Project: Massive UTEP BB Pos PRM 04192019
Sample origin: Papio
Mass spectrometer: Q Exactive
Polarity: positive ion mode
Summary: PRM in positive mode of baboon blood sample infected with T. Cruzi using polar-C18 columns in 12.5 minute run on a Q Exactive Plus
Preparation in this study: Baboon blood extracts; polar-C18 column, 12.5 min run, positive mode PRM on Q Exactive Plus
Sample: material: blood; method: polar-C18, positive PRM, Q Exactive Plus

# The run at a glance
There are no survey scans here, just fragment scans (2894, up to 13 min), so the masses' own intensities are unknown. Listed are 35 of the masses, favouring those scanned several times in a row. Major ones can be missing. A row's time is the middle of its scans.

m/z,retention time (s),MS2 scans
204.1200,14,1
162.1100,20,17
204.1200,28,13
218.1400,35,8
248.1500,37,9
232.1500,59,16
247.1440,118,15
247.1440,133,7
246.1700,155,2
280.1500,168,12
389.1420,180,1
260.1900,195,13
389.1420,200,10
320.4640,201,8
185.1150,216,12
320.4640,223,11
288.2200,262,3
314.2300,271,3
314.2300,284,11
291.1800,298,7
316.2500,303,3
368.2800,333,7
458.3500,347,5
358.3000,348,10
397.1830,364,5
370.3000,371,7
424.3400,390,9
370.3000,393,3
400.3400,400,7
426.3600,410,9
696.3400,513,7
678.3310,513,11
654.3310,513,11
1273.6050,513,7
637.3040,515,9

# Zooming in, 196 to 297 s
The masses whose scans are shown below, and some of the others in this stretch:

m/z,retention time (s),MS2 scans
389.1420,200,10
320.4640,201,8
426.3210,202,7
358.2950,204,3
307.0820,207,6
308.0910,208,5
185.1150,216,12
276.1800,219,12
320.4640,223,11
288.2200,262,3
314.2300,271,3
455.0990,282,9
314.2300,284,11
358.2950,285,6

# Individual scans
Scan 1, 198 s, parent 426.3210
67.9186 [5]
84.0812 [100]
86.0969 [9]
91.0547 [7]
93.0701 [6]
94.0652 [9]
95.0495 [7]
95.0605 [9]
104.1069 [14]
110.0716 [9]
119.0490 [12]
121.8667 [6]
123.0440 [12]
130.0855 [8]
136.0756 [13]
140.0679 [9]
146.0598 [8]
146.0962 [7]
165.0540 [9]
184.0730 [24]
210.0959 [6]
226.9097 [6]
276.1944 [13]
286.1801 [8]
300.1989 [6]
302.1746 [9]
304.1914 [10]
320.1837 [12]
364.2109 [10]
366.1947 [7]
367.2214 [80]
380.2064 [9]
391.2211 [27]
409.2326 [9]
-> Low-mass fragments fit 104.1069 C5H14NO+, 95.0605 C5H7N2+, 94.0652 C6H8N+, 93.0701 C7H9+, 91.0547 C7H7+, 86.0969 C5H12N+, 84.0812 C5H10N+. Possible markers: 84.0812 (lysine or pipecolate immonium). Formula: undetermined. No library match.

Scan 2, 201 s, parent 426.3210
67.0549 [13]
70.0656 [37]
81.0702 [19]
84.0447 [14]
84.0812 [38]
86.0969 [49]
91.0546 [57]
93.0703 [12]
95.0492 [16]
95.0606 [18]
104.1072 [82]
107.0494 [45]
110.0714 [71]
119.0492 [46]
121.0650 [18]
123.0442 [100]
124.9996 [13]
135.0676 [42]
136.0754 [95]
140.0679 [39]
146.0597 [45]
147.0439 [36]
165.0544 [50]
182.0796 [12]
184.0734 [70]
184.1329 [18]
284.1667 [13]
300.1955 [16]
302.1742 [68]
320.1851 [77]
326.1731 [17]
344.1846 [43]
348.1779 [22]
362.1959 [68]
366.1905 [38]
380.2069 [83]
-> Low-mass fragments fit 104.1072 C5H14NO+, 95.0606 C5H7N2+, 93.0703 C7H9+, 91.0546 C7H7+, 86.0969 C5H12N+, 84.0812 C5H10N+, 84.0447 C4H6NO+, 81.0702 C6H9+, 70.0656 C4H8N+, 67.0549 C5H7+. Possible markers: 104.1072 (choline), 91.0546 (benzyl or tropylium), 84.0812 (lysine or pipecolate immonium). Formula: undetermined. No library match.

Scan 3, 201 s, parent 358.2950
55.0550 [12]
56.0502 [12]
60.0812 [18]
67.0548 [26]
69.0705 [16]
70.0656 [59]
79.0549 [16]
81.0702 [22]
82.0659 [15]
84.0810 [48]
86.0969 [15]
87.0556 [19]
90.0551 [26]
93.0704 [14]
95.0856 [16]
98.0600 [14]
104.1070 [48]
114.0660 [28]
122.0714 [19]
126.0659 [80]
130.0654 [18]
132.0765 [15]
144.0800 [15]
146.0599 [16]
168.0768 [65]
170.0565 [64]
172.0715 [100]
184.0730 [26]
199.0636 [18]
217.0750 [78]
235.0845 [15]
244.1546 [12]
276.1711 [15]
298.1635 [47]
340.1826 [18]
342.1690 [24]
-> Best ion formula, uncertain: C20H40NO4+. A better scan would help confirm this.

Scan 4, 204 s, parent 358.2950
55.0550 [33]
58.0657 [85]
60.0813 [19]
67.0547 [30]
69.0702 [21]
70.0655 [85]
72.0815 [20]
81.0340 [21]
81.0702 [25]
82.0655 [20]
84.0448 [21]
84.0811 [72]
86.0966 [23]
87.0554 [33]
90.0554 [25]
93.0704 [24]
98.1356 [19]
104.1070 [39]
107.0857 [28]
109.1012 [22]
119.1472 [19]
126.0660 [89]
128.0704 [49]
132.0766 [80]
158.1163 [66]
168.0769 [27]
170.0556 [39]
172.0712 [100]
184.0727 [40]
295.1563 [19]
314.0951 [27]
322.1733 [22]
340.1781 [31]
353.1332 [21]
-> Low-mass fragments fit 109.1012 C8H13+, 107.0857 C8H11+, 104.1070 C5H14NO+, 93.0704 C7H9+, 90.0554 C3H8NO2+, 87.0554 C3H7N2O+, 86.0966 C5H12N+, 84.0811 C5H10N+, 84.0448 C4H6NO+, 82.0655 C5H8N+, 81.0702 C6H9+, 72.0815 C4H10N+, 70.0655 C4H8N+, 69.0702 C5H9+, 67.0547 C5H7+, 60.0813 C3H10N+, 58.0657 C3H8N+, 55.0550 C4H7+. Possible markers: 104.1070 (choline), 84.0811 (lysine or pipecolate immonium), 84.0448 (glutamate or glutamine fragment). Formula: undetermined. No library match.

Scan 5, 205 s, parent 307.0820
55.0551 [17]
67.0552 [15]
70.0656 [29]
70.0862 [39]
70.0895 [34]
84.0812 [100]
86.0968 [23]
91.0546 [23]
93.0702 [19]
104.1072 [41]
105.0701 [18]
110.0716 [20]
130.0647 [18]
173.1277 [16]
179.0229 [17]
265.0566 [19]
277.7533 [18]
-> Low-mass fragments fit 105.0701 C8H9+, 104.1072 C5H14NO+, 93.0702 C7H9+, 91.0546 C7H7+, 86.0968 C5H12N+, 84.0812 C5H10N+, 70.0656 C4H8N+, 67.0552 C5H7+, 55.0551 C4H7+. Possible markers: 104.1072 (choline), 91.0546 (benzyl or tropylium), 86.0968 (leucine or isoleucine immonium). Formula: undetermined. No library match.

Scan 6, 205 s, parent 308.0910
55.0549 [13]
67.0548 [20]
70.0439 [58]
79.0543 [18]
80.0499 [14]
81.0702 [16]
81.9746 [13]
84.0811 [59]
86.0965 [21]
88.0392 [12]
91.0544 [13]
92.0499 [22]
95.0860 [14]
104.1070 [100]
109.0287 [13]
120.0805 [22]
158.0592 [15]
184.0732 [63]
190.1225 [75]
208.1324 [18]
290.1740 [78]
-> Low-mass fragments fit 104.1070 C5H14NO+, 95.0860 C7H11+, 92.0499 C6H6N+, 91.0544 C7H7+, 88.0392 C3H6NO2+, 86.0965 C5H12N+, 84.0811 C5H10N+, 81.0702 C6H9+, 80.0499 C5H6N+, 79.0543 C6H7+, 67.0548 C5H7+, 55.0549 C4H7+. Possible markers: 104.1070 (choline), 84.0811 (lysine or pipecolate immonium). Formula: undetermined. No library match.

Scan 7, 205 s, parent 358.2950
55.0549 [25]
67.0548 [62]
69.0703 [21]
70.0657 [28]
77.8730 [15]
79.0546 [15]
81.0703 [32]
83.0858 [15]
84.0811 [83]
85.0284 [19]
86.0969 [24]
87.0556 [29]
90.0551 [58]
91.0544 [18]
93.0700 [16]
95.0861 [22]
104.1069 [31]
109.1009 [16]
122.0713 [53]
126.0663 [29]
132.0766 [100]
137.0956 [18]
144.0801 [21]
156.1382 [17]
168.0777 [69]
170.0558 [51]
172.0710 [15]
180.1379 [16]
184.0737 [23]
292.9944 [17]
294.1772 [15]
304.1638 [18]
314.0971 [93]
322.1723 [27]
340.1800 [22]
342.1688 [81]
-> Best ion formula, uncertain: C20H40NO4+. A better scan would help confirm this.
Annotated peaks:
55.0549 C4H7+
67.0548 C5H7+
69.0703 C5H9+
79.0546 C6H7+
81.0703 C6H9+
83.0858 C6H11+
85.0284 C4H5O2+
91.0544 C7H7+
93.0700 C7H9+
95.0861 C7H11+
109.1009 C8H13+
137.0956 C9H13O+
156.1382 C9H18NO+
180.1379 C11H18NO+

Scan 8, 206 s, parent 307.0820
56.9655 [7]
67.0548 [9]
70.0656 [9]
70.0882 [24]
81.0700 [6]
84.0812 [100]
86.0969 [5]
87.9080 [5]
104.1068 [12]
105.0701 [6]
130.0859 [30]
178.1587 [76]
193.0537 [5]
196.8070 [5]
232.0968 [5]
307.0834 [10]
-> Low-mass fragments fit 105.0701 C8H9+, 104.1068 C5H14NO+, 86.0969 C5H12N+, 84.0812 C5H10N+, 81.0700 C6H9+, 70.0656 C4H8N+, 67.0548 C5H7+. Possible markers: 84.0812 (lysine or pipecolate immonium). Formula: undetermined. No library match.

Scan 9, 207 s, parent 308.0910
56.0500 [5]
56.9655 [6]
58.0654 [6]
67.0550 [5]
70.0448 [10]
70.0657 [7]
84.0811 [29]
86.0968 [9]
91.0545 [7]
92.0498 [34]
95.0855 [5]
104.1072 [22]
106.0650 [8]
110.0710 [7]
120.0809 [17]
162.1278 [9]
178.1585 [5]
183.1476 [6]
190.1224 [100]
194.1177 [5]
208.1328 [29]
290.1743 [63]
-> Best ion formula, uncertain: C17H11N5Na+. A better scan would help confirm this.

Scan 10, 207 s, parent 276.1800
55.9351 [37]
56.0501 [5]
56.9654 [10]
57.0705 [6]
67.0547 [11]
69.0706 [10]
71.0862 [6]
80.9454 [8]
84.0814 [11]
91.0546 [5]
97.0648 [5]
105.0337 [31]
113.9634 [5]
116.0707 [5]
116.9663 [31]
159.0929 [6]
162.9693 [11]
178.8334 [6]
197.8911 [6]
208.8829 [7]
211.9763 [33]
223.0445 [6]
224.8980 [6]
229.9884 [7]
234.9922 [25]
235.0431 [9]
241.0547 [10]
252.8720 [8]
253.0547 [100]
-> The ion is C13H26NO5+. A better scan would help confirm this. Some main peaks are unassigned, so the spectrum may be mixed.

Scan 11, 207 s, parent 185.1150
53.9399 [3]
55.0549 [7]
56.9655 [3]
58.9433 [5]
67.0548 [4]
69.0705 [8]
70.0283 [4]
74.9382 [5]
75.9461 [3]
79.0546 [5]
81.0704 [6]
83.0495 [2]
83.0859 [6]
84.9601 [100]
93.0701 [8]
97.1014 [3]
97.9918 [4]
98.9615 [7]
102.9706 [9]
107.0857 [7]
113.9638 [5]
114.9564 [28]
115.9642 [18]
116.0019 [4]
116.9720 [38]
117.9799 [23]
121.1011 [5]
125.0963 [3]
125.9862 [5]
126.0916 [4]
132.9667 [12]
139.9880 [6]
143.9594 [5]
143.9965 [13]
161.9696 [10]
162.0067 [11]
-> Reads as inorganic or metal-containing ion. A better scan would help confirm this.

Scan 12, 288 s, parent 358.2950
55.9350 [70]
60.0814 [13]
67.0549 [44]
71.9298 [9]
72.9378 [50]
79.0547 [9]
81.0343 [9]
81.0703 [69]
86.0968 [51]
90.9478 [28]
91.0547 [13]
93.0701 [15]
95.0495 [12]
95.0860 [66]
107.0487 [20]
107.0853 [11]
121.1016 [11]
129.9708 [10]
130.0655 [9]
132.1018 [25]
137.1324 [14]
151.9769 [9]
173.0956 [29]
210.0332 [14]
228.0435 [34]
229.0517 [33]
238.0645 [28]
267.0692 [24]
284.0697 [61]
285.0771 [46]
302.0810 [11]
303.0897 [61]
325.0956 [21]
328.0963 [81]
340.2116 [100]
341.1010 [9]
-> Best ion formula, uncertain: C20H40NO4+. Some main peaks are unassigned, so the spectrum may be mixed.

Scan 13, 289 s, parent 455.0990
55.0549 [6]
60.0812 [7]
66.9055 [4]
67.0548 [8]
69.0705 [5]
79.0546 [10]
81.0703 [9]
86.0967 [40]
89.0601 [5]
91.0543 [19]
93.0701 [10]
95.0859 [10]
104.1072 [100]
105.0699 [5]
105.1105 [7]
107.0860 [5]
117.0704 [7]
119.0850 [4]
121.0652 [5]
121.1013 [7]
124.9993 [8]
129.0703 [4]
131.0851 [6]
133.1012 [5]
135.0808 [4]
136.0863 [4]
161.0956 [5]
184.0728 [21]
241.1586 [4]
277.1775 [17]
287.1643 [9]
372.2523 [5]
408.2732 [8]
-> Low-mass fragments fit 121.1013 C9H13+, 117.0704 C9H9+, 104.1072 C5H14NO+, 95.0859 C7H11+, 93.0701 C7H9+, 91.0543 C7H7+, 89.0601 C4H9O2+, 86.0967 C5H12N+, 81.0703 C6H9+, 79.0546 C6H7+, 67.0548 C5H7+, 60.0812 C3H10N+, 55.0549 C4H7+. Possible markers: 104.1072 (choline), 91.0543 (benzyl or tropylium). Formula: undetermined. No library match.

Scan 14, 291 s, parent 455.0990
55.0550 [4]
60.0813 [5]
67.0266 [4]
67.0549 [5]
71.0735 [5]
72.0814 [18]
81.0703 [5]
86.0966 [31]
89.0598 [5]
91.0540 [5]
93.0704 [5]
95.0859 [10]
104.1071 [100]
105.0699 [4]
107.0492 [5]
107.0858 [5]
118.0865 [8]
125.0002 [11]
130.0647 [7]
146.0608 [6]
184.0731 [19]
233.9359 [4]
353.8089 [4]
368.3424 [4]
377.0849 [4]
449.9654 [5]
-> Low-mass fragments fit 118.0865 C5H12NO2+, 104.1071 C5H14NO+, 95.0859 C7H11+, 93.0704 C7H9+, 86.0966 C5H12N+, 81.0703 C6H9+, 72.0814 C4H10N+. Possible markers: 104.1071 (choline). Formula: undetermined. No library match.

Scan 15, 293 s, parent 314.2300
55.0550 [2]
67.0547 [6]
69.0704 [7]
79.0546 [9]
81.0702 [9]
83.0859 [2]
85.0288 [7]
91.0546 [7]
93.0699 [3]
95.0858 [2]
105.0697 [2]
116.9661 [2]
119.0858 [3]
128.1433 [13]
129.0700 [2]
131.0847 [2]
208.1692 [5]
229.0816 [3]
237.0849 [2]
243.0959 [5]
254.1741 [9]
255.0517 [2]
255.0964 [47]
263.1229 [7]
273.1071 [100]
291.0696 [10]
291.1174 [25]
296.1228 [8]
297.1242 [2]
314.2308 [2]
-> Best ion formula, uncertain: C17H32NO4+. A better scan would help confirm this. Some main peaks are unassigned, so the spectrum may be mixed.

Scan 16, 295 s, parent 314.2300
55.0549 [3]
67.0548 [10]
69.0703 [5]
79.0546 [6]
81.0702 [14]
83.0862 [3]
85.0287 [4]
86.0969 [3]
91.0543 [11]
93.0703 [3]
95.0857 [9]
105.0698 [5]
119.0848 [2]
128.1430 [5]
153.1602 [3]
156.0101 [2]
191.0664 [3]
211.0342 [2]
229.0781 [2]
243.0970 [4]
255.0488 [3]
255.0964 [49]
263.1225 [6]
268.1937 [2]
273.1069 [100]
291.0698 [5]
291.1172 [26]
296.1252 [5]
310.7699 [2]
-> Best ion formula, uncertain: C17H32NO4+. A better scan would help confirm this. Some main peaks are unassigned, so the spectrum may be mixed.

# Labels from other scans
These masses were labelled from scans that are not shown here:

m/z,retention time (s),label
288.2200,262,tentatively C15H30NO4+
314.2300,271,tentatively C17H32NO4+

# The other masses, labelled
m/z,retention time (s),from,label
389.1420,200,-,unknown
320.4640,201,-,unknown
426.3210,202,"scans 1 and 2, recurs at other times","unknown (perhaps background, or a peak's tail)"
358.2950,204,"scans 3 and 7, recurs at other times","tentatively C20H40NO4+ (perhaps background, or a peak's tail)"
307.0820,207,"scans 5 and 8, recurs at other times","unknown (perhaps background, or a peak's tail)"
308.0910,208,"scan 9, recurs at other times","tentatively C17H11N5Na+ (perhaps background, or a peak's tail)"
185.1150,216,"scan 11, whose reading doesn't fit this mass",unknown
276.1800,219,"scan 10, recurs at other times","probably C13H26NO5+ (the spectrum may be mixed) (perhaps background, or a peak's tail)"
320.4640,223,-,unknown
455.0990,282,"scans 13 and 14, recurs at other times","unknown (perhaps background, or a peak's tail)"
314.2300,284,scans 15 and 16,tentatively C17H32NO4+ (the spectrum may be mixed)
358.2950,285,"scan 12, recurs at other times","tentatively C20H40NO4+ (the spectrum may be mixed) (perhaps background, or a peak's tail)"